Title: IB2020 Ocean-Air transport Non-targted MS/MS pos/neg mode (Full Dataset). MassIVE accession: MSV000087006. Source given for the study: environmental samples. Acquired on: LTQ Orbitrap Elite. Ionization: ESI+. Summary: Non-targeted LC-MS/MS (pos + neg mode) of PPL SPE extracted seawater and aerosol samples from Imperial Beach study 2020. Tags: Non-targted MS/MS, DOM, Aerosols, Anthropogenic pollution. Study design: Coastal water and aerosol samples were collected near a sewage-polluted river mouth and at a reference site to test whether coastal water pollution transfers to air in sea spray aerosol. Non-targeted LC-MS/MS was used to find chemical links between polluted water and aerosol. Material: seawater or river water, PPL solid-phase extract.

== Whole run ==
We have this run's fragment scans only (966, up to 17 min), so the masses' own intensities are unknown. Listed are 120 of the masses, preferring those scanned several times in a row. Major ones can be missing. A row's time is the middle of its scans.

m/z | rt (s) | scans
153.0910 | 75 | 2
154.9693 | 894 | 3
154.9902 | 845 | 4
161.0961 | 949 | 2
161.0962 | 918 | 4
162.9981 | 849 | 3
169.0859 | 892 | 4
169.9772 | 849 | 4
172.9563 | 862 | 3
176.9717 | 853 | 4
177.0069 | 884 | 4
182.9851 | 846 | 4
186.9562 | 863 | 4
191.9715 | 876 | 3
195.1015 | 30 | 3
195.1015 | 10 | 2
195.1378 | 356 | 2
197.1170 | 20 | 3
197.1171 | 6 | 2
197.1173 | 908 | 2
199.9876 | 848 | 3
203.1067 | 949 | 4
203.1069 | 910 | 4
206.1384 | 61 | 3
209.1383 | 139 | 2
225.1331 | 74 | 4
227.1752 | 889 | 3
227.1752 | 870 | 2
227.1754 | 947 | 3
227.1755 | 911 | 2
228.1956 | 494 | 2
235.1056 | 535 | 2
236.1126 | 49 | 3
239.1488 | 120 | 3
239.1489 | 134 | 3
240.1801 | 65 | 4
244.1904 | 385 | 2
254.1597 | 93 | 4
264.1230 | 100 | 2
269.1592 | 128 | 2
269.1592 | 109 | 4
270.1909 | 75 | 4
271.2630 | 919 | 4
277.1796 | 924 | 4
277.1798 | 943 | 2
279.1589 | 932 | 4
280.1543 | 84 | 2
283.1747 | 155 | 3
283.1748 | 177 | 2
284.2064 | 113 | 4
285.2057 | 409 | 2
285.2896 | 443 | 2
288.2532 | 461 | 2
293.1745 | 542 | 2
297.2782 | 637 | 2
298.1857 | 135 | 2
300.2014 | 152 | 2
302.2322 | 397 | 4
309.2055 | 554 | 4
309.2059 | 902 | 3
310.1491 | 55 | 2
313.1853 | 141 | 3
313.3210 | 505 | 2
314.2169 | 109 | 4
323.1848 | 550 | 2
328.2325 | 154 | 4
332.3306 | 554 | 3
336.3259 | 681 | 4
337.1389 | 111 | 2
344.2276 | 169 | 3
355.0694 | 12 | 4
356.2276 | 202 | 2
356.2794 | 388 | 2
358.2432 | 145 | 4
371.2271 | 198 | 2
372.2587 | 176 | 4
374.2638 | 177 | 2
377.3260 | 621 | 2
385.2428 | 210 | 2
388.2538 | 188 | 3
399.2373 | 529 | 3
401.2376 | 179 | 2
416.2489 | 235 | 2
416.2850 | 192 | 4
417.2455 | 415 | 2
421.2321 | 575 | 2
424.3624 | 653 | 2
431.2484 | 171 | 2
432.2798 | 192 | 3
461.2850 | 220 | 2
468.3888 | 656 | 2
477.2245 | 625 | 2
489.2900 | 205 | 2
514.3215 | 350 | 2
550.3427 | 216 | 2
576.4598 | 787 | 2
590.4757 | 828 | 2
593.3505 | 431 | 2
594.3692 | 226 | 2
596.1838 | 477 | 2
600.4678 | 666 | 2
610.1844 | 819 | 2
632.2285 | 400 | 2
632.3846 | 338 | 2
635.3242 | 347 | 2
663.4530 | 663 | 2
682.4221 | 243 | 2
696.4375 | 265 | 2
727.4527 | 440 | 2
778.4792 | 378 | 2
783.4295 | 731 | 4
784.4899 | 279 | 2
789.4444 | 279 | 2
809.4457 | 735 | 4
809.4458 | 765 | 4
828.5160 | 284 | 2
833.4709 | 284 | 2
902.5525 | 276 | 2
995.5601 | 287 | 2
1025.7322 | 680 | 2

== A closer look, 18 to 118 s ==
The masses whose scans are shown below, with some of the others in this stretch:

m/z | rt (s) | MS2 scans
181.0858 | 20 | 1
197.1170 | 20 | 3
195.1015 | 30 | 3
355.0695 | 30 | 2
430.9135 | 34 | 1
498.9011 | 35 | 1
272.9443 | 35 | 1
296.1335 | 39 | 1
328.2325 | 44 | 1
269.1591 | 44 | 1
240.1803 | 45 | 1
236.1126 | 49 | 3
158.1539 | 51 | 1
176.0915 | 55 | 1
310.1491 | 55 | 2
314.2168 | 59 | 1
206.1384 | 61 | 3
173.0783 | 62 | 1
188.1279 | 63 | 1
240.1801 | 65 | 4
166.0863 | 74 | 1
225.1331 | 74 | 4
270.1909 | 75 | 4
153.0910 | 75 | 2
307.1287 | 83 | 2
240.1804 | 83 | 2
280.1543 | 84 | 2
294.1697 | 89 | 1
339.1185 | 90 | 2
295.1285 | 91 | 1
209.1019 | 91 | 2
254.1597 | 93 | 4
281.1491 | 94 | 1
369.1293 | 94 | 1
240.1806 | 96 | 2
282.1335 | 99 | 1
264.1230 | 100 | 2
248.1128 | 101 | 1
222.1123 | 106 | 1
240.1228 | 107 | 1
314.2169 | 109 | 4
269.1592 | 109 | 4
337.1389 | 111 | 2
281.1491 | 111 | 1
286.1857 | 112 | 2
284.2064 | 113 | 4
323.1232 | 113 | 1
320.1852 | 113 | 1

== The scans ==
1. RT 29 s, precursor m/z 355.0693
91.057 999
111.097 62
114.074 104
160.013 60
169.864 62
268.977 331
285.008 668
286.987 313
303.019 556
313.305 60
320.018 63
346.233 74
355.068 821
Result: Reads as siloxane background ion. A better scan would help confirm this.

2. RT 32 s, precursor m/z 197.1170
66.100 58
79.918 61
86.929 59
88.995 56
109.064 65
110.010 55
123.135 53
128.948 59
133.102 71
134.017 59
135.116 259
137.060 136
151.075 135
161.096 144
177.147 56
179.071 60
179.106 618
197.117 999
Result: [M+H]+ of C11H16O3, probably Loliolide, CC1(C)CC(O)CC2(C)OC(=O)C=C12. Likely class: Benzofurans. A better scan would help confirm this.
Ranked candidates for C11H16O3 [M+H]+:
  Loliolide, CC1(C)CC(O)CC2(C)OC(=O)C=C12 82%
  other 18%
Assigned peaks:
  109.064 = C7H9O+ (C4H8O2 lost)
  135.116 = C10H15+ (CH2O3 lost)
  137.060 = C8H9O2+ (C3H8O lost)
  151.075 = C9H11O2+ (C2H6O lost)
  161.096 = C11H13O+ (2 H2O lost)
  179.106 = C11H15O2+ (H2O lost)
  197.117 = C11H17O3+ (precursor)

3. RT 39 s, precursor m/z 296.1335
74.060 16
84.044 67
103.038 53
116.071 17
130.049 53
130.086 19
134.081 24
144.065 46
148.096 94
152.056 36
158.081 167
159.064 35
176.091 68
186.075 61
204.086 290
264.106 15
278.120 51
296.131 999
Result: Likely formula C11H21NO8 ([M+H]+, ion C11H22NO8+).
Assigned peaks:
  74.060 = C3H8NO+
  84.044 = C4H6NO+
  103.038 = C4H7O3+ (C7H15NO5 lost)
  116.071 = C5H10NO2+ (C6H12O6 lost)
  130.049 = C5H8NO3+ (C6H14O5 lost)
  130.086 = C6H12NO2+ (C5H10O6 lost)
  134.081 = C5H12NO3+ (C6H10O5 lost)
  144.065 = C6H10NO3+ (C5H12O5 lost)
  148.096 = C6H14NO3+ (C5H8O5 lost)
  158.081 = C7H12NO3+ (C4H10O5 lost)
  159.064 = C7H11O4+ (C4H11NO4 lost)
  176.091 = C7H14NO4+ (C4H8O4 lost)
  186.075 = C8H12NO4+
  204.086 = C8H14NO5+ (C3H8O3 lost)
  264.106 = C10H18NO7+ (CH4O lost)
  296.131 = C11H22NO8+ (precursor)

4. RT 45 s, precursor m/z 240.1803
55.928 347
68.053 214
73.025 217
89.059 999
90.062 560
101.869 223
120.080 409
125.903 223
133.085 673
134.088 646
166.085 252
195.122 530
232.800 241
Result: The ion is C10H26NO5+. A better scan would help confirm this.

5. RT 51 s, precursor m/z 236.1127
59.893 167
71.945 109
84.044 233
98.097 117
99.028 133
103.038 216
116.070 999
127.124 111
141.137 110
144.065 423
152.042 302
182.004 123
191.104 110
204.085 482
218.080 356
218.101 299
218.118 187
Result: Likely formula C9H17NO6 ([M+H]+, ion C9H18NO6+).
Ranked candidates for C9H17NO6 [M+H]+:
  O=C(O)CCCC(NCC(O)CO)C(=O)O 6%
  CC(NC(CCCC(=O)O)C(=O)O)C(O)O 5%
  Methyl 2-acetamido-2-deoxy-glucopyranoside, COC1OC(CO)C(O)C(O)C1NC(C)=O 4%
  other 85%
Assigned peaks:
  84.044 = C4H6NO+ (C5H12O5 lost)
  103.038 = C4H7O3+ (C5H11NO3 lost)
  116.070 = C5H10NO2+ (C4H8O4 lost)
  144.065 = C6H10NO3+ (C3H8O3 lost)
  204.085 = C8H14NO5+ (CH4O lost)
  218.101 = C9H16NO5+ (H2O lost)

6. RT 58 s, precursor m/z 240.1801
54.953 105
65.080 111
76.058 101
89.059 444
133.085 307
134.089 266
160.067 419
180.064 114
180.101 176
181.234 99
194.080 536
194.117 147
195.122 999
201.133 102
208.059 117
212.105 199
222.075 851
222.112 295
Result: The ion is C10H26NO5+. A better scan would help confirm this.

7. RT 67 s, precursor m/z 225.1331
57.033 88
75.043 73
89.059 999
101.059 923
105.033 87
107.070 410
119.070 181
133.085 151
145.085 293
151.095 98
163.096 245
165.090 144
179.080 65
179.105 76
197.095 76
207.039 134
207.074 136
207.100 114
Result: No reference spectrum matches. Tentative formulas, best first: C9H21O6+, score 0.86. If right, neutral C9H20O6, [M+H]+. Under C9H21O6+: fragment formulas: 163.096 C7H15O4+, 151.095 C6H15O4+, 145.085 C7H13O3+, 133.085 C6H13O3+, 119.070 C5H11O3+, 107.070 C4H11O3+, 105.033 C7H5O+, 101.059 C5H9O2+, 89.059 C4H9O2+, 75.043 C3H7O2+, 57.033 C3H5O+.

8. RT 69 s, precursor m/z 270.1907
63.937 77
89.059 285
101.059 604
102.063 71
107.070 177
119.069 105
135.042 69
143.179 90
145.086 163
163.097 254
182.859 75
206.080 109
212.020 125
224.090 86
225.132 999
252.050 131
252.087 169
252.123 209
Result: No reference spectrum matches. Formula: undetermined. Mass differences fit C2H7N to 225.132. Low-mass fragments fit 107.070 C4H11O3+.

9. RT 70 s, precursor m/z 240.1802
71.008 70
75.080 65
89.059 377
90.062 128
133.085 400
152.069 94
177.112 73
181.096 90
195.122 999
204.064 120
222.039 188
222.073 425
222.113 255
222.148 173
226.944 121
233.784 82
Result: Tentatively 3,6,9,12-Tetraoxatetradecan-1-ol, CCOCCOCCOCCOCCO (C10H22O5, [M+NH4]+).

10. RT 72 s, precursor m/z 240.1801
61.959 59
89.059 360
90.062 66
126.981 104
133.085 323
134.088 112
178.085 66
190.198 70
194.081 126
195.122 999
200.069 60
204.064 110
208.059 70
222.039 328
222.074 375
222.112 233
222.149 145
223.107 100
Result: Tentatively 3,6,9,12-Tetraoxatetradecan-1-ol, CCOCCOCCOCCOCCO (C10H22O5, [M+NH4]+).

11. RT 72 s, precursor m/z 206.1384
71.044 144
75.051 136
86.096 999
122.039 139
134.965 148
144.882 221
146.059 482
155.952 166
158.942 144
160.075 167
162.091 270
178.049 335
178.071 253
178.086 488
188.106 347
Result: Tentative composition C9H20NO4+.

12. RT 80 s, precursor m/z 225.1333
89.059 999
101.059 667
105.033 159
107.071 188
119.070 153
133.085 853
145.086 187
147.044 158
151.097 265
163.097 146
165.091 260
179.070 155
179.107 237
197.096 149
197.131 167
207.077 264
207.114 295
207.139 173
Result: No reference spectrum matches. Formula: undetermined. Low-mass fragments fit 163.097 C8H11N4+, 151.097 C7H11N4+, 133.085 C6H13O3+, 89.059 C4H9O2+.

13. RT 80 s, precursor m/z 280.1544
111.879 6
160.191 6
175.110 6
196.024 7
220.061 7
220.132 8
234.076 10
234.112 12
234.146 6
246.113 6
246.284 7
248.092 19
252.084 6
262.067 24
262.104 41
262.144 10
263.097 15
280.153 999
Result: Tentative composition C15H22NO4+. This ion alone may not settle the call.

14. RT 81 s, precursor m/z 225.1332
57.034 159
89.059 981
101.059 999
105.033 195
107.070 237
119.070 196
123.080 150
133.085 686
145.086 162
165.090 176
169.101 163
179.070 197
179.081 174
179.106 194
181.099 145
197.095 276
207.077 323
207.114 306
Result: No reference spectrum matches. Tentative formulas, best first: C9H21O6+, score 0.43. Low-mass fragments fit 133.085 C6H13O3+, 119.070 C5H11O3+, 107.070 C4H11O3+, 89.059 C4H9O2+.

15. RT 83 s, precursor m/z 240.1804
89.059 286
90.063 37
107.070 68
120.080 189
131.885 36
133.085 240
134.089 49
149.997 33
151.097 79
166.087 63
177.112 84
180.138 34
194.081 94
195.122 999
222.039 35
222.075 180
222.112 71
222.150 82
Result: Likely formula C10H22O5 ([M+NH4]+, ion C10H26NO5+). Likely class: Organooxygen compounds. A better scan would help confirm this.
Ranked candidates for C10H22O5 [M+NH4]+:
  3,6,9,12-Tetraoxatetradecan-1-ol, CCOCCOCCOCCOCCO 35%
  other 65%
Assigned peaks:
  89.059 = C4H9O2+
  107.070 = C4H11O3+ (C6H15NO2 lost)
  151.097 = C6H15O4+ (C4H11NO lost)
  177.112 = C8H17O4+
  195.122 = C8H19O5+ (C2H7N lost)

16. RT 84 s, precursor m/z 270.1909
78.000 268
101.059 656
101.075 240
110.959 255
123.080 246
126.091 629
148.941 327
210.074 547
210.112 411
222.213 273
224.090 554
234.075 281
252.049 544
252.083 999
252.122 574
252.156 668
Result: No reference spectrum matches. Formula: undetermined.

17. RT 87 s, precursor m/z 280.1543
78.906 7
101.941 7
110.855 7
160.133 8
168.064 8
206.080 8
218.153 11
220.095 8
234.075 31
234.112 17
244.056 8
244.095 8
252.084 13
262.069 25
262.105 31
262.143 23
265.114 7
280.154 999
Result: The ion is C15H22NO4+. This ion alone may not settle the call.

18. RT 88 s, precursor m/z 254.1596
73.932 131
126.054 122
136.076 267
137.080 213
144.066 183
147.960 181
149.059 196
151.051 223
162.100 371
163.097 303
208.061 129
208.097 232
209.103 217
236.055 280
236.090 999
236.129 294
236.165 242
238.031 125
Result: The ion is C10H24NO6+. A better scan would help confirm this.

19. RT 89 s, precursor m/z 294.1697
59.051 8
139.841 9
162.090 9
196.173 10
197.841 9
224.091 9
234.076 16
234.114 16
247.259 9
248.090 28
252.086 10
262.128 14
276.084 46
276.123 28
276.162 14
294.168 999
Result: Reads as metal adduct ion. A better scan would help confirm this.

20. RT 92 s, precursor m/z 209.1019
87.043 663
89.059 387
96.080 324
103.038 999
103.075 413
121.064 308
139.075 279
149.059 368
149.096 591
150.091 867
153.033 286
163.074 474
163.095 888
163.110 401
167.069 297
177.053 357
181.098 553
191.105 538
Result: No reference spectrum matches. Formula: undetermined. Mass differences fit CH2O2 to 163.095. Low-mass fragments fit 163.110 C11H15O+, 103.075 C5H11O2+, 103.038 C4H7O3+, 96.080 C6H10N+, 89.059 C4H9O2+, 87.043 C4H7O2+.

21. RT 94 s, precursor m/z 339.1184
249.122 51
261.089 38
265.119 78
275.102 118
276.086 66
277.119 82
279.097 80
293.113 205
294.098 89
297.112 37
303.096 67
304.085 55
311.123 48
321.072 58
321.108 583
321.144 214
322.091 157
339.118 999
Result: The ion is C15H19N2O7+. A better scan would help confirm this.

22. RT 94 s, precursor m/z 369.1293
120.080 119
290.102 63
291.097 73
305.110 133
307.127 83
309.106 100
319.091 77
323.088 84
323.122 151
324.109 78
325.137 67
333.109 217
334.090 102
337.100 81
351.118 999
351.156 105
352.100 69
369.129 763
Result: The ion is C16H21N2O8+. A better scan would help confirm this.

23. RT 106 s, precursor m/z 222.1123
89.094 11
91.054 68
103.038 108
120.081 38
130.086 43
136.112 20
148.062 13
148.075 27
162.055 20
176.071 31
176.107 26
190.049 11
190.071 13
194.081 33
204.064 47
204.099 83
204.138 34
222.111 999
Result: The ion is C12H16NO3+. A better scan would help confirm this.
Assigned peaks:
  91.054 = C7H7+ (C5H9NO3 lost)
  103.038 = C4H7O3+ (C8H9N lost)
  120.081 = C8H10N+ (C4H6O3 lost)
  130.086 = C6H12NO2+ (C6H4O lost)
  136.112 = C9H14N+ (C3H2O3 lost)
  148.075 = C9H10NO+ (C3H6O2 lost)
  162.055 = C9H8NO2+ (C3H8O lost)
  176.107 = C11H14NO+ (CH2O2 lost)
  222.111 = C12H16NO3+ (precursor)

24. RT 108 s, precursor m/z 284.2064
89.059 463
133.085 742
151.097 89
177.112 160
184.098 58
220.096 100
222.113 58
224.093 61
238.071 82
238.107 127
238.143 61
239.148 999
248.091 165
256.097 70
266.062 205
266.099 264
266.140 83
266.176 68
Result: Likely formula C12H26O6 ([M+NH4]+, ion C12H30NO6+). Likely class: Organooxygen compounds.
Ranked candidates for C12H26O6 [M+NH4]+:
  3,6,9,12,15-Pentaoxaheptadecan-1-ol, CCOCCOCCOCCOCCOCCO 41%
  other 59%
Assigned peaks:
  89.059 = C4H9O2+
  133.085 = C6H13O3+
  151.097 = C6H15O4+ (C6H15NO2 lost)
  239.148 = C10H23O6+ (C2H7N lost)

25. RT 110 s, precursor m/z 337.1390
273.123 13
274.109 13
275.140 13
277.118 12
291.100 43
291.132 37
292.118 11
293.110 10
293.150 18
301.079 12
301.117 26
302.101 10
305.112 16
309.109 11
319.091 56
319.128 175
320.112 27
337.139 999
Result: Tentative composition C16H21N2O6+.

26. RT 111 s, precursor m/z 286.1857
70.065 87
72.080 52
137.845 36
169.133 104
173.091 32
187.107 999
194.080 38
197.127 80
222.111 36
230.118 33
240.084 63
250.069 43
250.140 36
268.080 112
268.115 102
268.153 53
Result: The ion is C11H28NO7+. This ion alone may not settle the call.

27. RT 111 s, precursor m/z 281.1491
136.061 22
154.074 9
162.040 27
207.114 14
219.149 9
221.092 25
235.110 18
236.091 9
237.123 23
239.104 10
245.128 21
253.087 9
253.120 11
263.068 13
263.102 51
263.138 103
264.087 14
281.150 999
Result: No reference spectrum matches. Formula: undetermined. Mass differences fit H2O to 263.138, 2 H2O to 245.128. Low-mass fragments fit 136.061 C5H6N5+.

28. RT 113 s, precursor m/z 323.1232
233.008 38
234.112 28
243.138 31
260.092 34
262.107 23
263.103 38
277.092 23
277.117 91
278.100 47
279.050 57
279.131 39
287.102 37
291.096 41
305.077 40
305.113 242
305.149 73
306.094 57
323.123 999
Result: The ion is C15H19N2O6+.

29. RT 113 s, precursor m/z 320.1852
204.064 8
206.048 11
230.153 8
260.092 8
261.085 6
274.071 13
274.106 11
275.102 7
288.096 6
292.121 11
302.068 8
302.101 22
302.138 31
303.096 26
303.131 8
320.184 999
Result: Tentative composition C18H26NO4+. This ion alone may not settle the call.

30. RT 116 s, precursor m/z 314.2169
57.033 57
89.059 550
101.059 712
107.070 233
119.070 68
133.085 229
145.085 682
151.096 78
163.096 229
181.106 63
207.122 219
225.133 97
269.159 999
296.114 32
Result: Likely formula C13H28O7 ([M+NH4]+, ion C13H32NO7+).
Assigned peaks:
  57.033 = C3H5O+
  89.059 = C4H9O2+
  101.059 = C5H9O2+
  107.070 = C4H11O3+
  119.070 = C5H11O3+
  133.085 = C6H13O3+
  145.085 = C7H13O3+
  151.096 = C6H15O4+ (C7H17NO3 lost)
  163.096 = C7H15O4+
  181.106 = C7H17O5+ (C6H15NO2 lost)
  225.133 = C9H21O6+ (C4H11NO lost)
  269.159 = C11H25O7+ (C2H7N lost)

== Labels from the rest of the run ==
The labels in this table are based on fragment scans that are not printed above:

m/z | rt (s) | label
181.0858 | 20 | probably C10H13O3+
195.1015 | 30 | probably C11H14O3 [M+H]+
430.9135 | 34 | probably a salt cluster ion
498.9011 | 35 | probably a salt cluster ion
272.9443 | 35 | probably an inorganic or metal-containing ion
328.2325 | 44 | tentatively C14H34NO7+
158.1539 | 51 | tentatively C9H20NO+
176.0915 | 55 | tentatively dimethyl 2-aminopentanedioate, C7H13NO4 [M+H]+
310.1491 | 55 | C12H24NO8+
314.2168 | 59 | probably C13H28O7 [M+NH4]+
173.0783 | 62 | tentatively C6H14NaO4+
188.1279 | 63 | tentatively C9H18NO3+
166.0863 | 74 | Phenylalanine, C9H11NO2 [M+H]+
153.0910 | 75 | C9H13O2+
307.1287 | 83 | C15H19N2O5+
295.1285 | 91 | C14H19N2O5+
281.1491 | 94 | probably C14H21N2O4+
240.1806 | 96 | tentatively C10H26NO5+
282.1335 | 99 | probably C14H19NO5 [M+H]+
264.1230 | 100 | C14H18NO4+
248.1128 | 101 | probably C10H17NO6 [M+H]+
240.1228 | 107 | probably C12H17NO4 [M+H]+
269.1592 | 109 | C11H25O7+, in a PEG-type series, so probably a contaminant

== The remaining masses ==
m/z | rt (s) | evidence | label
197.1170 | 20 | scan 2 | likely Loliolide, C11H16O3 [M+H]+
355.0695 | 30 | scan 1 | probably a siloxane background ion
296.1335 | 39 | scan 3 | probably C11H21NO8 [M+H]+
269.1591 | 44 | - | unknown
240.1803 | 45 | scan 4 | probably C10H26NO5+
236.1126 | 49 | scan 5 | probably C9H17NO6 [M+H]+
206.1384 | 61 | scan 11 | tentatively C9H20NO4+
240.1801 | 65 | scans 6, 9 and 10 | tentatively 3,6,9,12-Tetraoxatetradecan-1-ol, C10H22O5 [M+NH4]+, usually a lab contaminant
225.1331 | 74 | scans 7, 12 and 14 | unknown
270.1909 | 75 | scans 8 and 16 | unknown
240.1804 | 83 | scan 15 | probably C10H22O5 [M+NH4]+
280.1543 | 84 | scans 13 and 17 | tentatively C15H22NO4+
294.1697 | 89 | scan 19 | probably a metal adduct ion
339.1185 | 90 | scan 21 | probably C15H19N2O7+
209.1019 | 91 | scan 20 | unknown
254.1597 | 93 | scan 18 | probably C10H24NO6+
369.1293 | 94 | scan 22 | probably C16H21N2O8+
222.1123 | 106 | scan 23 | probably C12H16NO3+
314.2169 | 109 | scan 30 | probably C13H28O7 [M+NH4]+
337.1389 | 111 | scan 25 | tentatively C16H21N2O6+
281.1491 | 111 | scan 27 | unknown
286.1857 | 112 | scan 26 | probably C11H28NO7+
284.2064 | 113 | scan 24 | probably C12H26O6 [M+NH4]+
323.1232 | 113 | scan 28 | probably C15H19N2O6+
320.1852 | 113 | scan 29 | tentatively C18H26NO4+